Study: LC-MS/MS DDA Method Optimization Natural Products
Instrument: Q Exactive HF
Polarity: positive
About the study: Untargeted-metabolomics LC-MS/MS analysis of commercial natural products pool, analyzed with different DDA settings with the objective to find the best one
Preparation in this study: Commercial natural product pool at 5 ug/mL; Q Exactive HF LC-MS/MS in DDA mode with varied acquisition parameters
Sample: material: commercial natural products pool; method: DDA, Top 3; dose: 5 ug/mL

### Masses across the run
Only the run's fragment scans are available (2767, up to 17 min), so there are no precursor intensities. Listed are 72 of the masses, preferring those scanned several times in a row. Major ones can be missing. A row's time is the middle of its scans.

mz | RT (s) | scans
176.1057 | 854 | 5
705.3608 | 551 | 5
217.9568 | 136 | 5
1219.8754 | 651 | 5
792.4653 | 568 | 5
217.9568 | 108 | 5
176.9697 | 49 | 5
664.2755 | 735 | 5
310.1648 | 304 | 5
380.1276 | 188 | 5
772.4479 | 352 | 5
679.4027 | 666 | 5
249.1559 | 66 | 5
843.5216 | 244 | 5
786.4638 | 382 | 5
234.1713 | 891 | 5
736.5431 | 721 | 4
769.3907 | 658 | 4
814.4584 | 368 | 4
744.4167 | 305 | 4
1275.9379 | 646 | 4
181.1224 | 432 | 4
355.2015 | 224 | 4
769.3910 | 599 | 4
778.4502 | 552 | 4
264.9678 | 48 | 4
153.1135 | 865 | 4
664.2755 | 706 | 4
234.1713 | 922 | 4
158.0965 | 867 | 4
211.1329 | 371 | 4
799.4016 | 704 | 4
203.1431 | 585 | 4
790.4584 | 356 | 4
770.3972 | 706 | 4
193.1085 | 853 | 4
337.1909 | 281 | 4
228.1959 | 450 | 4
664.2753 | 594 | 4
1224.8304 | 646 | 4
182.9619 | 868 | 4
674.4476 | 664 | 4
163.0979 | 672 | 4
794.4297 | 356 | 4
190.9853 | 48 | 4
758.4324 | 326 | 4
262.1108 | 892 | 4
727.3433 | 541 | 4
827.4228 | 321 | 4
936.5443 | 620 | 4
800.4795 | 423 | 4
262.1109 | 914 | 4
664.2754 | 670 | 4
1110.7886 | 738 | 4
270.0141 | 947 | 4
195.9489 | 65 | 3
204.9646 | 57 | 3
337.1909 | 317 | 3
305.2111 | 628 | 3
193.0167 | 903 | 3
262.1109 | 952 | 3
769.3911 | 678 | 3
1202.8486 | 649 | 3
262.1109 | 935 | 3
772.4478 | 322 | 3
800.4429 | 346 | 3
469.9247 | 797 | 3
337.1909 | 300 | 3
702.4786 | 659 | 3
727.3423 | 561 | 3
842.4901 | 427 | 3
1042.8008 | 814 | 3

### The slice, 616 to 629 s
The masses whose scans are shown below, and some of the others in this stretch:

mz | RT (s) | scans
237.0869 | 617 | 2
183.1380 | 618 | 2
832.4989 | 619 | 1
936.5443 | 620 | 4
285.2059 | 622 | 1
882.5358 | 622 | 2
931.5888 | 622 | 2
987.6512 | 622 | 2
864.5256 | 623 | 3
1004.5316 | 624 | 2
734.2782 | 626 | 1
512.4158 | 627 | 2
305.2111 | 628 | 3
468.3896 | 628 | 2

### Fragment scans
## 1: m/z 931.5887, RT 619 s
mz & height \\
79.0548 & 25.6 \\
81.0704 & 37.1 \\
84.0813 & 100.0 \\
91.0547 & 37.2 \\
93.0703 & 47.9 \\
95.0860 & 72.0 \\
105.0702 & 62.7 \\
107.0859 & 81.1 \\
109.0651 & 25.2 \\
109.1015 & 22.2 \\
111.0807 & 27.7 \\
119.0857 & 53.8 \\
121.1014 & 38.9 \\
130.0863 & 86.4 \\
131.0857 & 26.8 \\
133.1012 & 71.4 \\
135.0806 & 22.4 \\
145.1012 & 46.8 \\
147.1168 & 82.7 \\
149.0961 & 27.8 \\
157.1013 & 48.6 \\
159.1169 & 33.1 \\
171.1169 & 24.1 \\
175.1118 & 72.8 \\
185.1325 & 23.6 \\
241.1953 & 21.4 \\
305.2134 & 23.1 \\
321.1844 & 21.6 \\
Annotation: Likely Rapamycin, COC1CC2CCC(C)C(O)(O2)C(=O)C(=O)N2CCCCC2C(=O)OC(C(C)CC2CCC(O)C(OC)C2)CC(=O)C(C)C=C(C)C(O)C(OC)C(=O)C(C)CC(C)C=CC=CC=C1C (C51H79NO13, [M+NH4]+).
Assigned peaks:
- 79.0548: C6H7+
- 81.0704: C6H9+
- 84.0813: C5H10N+ tetrahydropyridinium (piperidine type)
- 91.0547: C7H7+
- 93.0703: C7H9+
- 95.0860: C7H11+
- 105.0702: C8H9+
- 107.0859: C8H11+
- 109.0651: C7H9O+
- 109.1015: C8H13+
- 111.0807: C7H11O+
- 119.0857: C9H11+
- 121.1014: C9H13+
- 130.0863: C6H12NO2+
- 131.0857: C10H11+
- 133.1012: C10H13+
- 135.0806: C9H11O+
- 145.1012: C11H13+
- 147.1168: C11H15+
- 149.0961: C10H13O+
- 157.1013: C12H13+
- 159.1169: C12H15+
- 171.1169: C13H15+
- 175.1118: C12H15O+
- 185.1325: C14H17+
- 241.1953: C18H25+
- 305.2134: C22H27N+•
- 321.1844: C22H25O2+
Candidates for C51H79NO13 [M+NH4]+, with the chance of each:
- Rapamycin, COC1CC2CCC(C)C(O)(O2)C(=O)C(=O)N2CCCCC2C(=O)OC(C(C)CC2CCC(O)C(OC)C2)CC(=O)C(C)C=C(C)C(O)C(OC)C(=O)C(C)CC(C)C=CC=CC=C1C 0.78
- Seco Rapamycin, COC(CC1CCC(C)C(O)(C(=O)C(=O)N2CCCCC2C(=O)O)O1)C(C)=CC=CC=CC(C)CC(C)C(=O)C(OC)C(O)C(C)=CC(C)C(=O)C=CC(C)CC1CCC(O)C(OC)C1 0.04
- something else 0.18

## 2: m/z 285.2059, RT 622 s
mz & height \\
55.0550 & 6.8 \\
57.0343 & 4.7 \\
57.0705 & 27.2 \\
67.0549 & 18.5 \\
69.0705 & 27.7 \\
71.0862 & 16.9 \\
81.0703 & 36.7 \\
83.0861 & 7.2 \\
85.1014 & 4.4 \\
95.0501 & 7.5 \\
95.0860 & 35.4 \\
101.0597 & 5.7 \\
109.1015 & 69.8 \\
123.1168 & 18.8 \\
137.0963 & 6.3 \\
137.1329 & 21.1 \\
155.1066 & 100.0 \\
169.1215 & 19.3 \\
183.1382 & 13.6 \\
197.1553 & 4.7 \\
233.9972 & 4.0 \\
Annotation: Ion formula C16H29O4+; adduct and structure open.
Assigned peaks:
- 55.0550: C4H7+
- 57.0343: C3H5O+
- 57.0705: C4H9+
- 67.0549: C5H7+
- 69.0705: C5H9+
- 71.0862: C5H11+
- 81.0703: C6H9+
- 83.0861: C6H11+
- 85.1014: C6H13+
- 95.0501: C6H7O+ (loss of C10H22O3)
- 95.0860: C7H11+ (loss of C9H18O4)
- 101.0597: C5H9O2+ (loss of C11H20O2)
- 109.1015: C8H13+ (loss of C8H16O4)
- 123.1168: C9H15+ (loss of C7H14O4)
- 137.0963: C9H13O+ (loss of C7H16O3)
- 137.1329: C10H17+ (loss of C6H12O4)
- 155.1066: C9H15O2+ (loss of C7H14O2)
- 169.1215: C10H17O2+ (loss of C6H12O2)
- 183.1382: C11H19O2+ (loss of C5H10O2)

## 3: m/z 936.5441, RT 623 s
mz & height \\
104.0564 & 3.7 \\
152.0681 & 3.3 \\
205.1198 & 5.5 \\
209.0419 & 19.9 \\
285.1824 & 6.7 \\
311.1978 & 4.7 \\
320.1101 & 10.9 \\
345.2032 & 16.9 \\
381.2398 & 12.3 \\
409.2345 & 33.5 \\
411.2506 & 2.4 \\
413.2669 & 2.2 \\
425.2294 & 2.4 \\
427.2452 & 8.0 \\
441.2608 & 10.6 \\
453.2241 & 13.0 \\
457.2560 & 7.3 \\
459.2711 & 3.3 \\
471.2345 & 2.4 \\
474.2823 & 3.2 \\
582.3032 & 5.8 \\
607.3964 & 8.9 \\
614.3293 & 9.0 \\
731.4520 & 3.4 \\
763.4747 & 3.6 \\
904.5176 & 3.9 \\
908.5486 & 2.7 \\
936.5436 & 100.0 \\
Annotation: Comes out with scan 1, and the two masses fit one molecule, C51H79NO13, as [M+NH4]+ there and [M+Na]+ here. The ion is then C51H79NNaO13+.
Assigned peaks:
- 152.0681: C6H11NNaO2+
- 205.1198: C11H18NaO2+
- 209.0419: C8H10NaO5+
- 285.1824: C17H26NaO2+
- 311.1978: C19H28NaO2+
- 320.1101: C14H19NNaO6+
- 345.2032: C19H30NaO4+
- 381.2398: C23H34NaO3+
- 409.2345: C24H34NaO4+
- 411.2506: C24H36NaO4+
- 413.2669: C24H38NaO4+
- 425.2294: C24H34NaO5+
- 427.2452: C24H36NaO5+
- 441.2608: C25H38NaO5+
- 453.2241: C25H34NaO6+
- 457.2560: C25H38NaO6+
- 459.2711: C25H40NaO6+
- 471.2345: C25H36NaO7+
- 474.2823: C25H41NNaO6+
- 582.3032: C31H45NNaO8+
- 607.3964: C36H56NaO6+
- 614.3293: C32H49NNaO9+
- 763.4747: C44H68NaO9+ (loss of C7H11NO4)
- 904.5176: C50H75NNaO12+ (loss of CH4O)
- 908.5486: C50H79NNaO12+ (loss of CO)
- 936.5436: precursor

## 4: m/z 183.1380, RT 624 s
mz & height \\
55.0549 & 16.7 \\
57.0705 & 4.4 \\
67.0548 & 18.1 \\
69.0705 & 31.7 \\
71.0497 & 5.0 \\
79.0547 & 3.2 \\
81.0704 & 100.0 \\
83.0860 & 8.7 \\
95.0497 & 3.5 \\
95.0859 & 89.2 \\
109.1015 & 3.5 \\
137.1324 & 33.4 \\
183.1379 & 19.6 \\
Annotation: Ion formula C11H19O2+; adduct and structure open.
Assigned peaks:
- 55.0549: C4H7+ (loss of C7H12O2)
- 57.0705: C4H9+ (loss of C7H10O2)
- 67.0548: C5H7+ (loss of C6H12O2)
- 69.0705: C5H9+ (loss of C6H10O2)
- 71.0497: C4H7O+ (loss of C7H12O)
- 81.0704: C6H9+ (loss of C5H10O2)
- 83.0860: C6H11+ (loss of C5H8O2)
- 95.0859: C7H11+ (loss of C4H8O2)
- 137.1324: C10H17+ (loss of CH2O2)
- 183.1379: precursor

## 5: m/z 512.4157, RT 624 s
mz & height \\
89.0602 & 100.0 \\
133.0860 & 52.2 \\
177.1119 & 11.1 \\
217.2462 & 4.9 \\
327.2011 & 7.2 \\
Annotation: C26H58NO8+; most likely C26H54O8 as [M+NH4]+. No structure assigned. Likely class: Organooxygen compounds.
Assigned peaks:
- 89.0602: C4H9O2+
- 133.0860: C6H13O3+
- 177.1119: C8H17O4+
- 327.2011: C14H31O8+ (loss of C12H27N)
Candidates for C26H54O8 [M+NH4]+, with the chance of each:
- Dodecylheptaglycol, CCCCCCCCCCCCOCCOCCOCCOCCOCCOCCOCCO 0.32
- CCCCCCCCCCC(C)OCCOCCOCCOCCOCCOCCOCCO (in silico) 0.04
- something else 0.64

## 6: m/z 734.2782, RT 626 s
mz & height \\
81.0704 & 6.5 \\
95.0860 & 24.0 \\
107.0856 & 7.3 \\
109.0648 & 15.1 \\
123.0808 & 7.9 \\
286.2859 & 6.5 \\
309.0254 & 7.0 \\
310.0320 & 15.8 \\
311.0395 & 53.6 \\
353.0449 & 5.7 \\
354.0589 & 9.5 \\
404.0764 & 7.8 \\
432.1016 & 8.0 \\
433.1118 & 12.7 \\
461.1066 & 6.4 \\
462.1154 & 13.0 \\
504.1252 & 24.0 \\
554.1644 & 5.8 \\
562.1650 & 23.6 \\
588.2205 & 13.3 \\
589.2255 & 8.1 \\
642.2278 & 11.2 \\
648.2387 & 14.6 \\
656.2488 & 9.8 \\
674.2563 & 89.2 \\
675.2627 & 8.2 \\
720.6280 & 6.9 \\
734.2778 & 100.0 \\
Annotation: C37H45NNaO13+; most likely C37H45NO13 as [M+Na]+. No structure assigned.
Assigned peaks:
- 81.0704: C6H9+
- 95.0860: C7H11+
- 107.0856: C8H11+
- 109.0648: C7H9O+
- 123.0808: C8H11O+
- 310.0320: C14H9NNaO6+
- 311.0395: C13H11O9+
- 354.0589: C16H13NNaO7+
- 404.0764: C22H14NO7+
- 433.1118: C19H22NaO10+
- 461.1066: C20H22NaO11+
- 462.1154: C23H21NNaO8+
- 554.1644: C26H29NNaO11+ (loss of C11H16O2)
- 562.1650: C25H31NaO13+•
- 588.2205: C31H35NNaO9+ (loss of C6H10O4)
- 589.2255: C28H38NaO12+ (loss of C9H7NO)
- 642.2278: C31H39NaO13+•
- 674.2563: C35H41NNaO11+ (loss of C2H4O2)
- 734.2778: precursor
Candidates for C37H45NO13 [M+Na]+, with the chance of each:
- 3-hydroxyrifamycin S, COC1C=COC2(C)Oc3c(C)c(O)c4c(c3C2=O)C(=O)C(=O)C(=C4O)NC(=O)C(C)=CC=CC(C)C(O)C(C)C(O)C(C)C(OC(C)=O)C1C 0.09
- Rifamorpholine A, COC1C=COC2(C)Oc3c(C)c(O)c4c5c(c(O)c(O)c4c3C2=O)N=C(O)C(C)(C=CC=C(C)C(O)C(C)C(O)C(C)C(OC(C)=O)C1C)O5 0.08
- COC1C=COC2(C)Oc3cc(O)c4c(O)c(c(C=O)c(O)c4c3C2=O)NC(=O)C(C)=CC=CC(C)C(O)C(C)C(O)C(C)C(OC(C)=O)C1C 0.04
- something else 0.79

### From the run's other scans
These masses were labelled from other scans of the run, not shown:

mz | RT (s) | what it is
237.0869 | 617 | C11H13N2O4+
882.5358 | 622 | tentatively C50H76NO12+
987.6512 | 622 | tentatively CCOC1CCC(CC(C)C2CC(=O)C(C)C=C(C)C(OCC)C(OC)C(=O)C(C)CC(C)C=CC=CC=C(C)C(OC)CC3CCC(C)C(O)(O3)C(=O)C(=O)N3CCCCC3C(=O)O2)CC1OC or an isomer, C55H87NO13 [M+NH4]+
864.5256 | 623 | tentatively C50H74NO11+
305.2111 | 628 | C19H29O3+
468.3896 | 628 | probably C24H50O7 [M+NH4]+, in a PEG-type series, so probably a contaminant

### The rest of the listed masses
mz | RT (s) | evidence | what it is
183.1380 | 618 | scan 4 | C11H19O2+
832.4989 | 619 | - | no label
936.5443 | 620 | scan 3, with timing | probably [M+Na]+ of the molecule that gives 931.5888 (likely Rapamycin)
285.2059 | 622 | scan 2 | C16H29O4+
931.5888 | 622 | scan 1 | likely Rapamycin, C51H79NO13 [M+NH4]+
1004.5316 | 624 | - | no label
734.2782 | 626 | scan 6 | probably C37H45NO13 [M+Na]+
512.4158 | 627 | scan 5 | probably C26H54O8 [M+NH4]+, in a PEG-type series, so probably a contaminant

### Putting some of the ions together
- At 622 s, 2 masses probably come from one molecule, likely Rapamycin (C51H79NO13): 931.5888 [M+NH4]+ and 936.5443 [M+Na]+.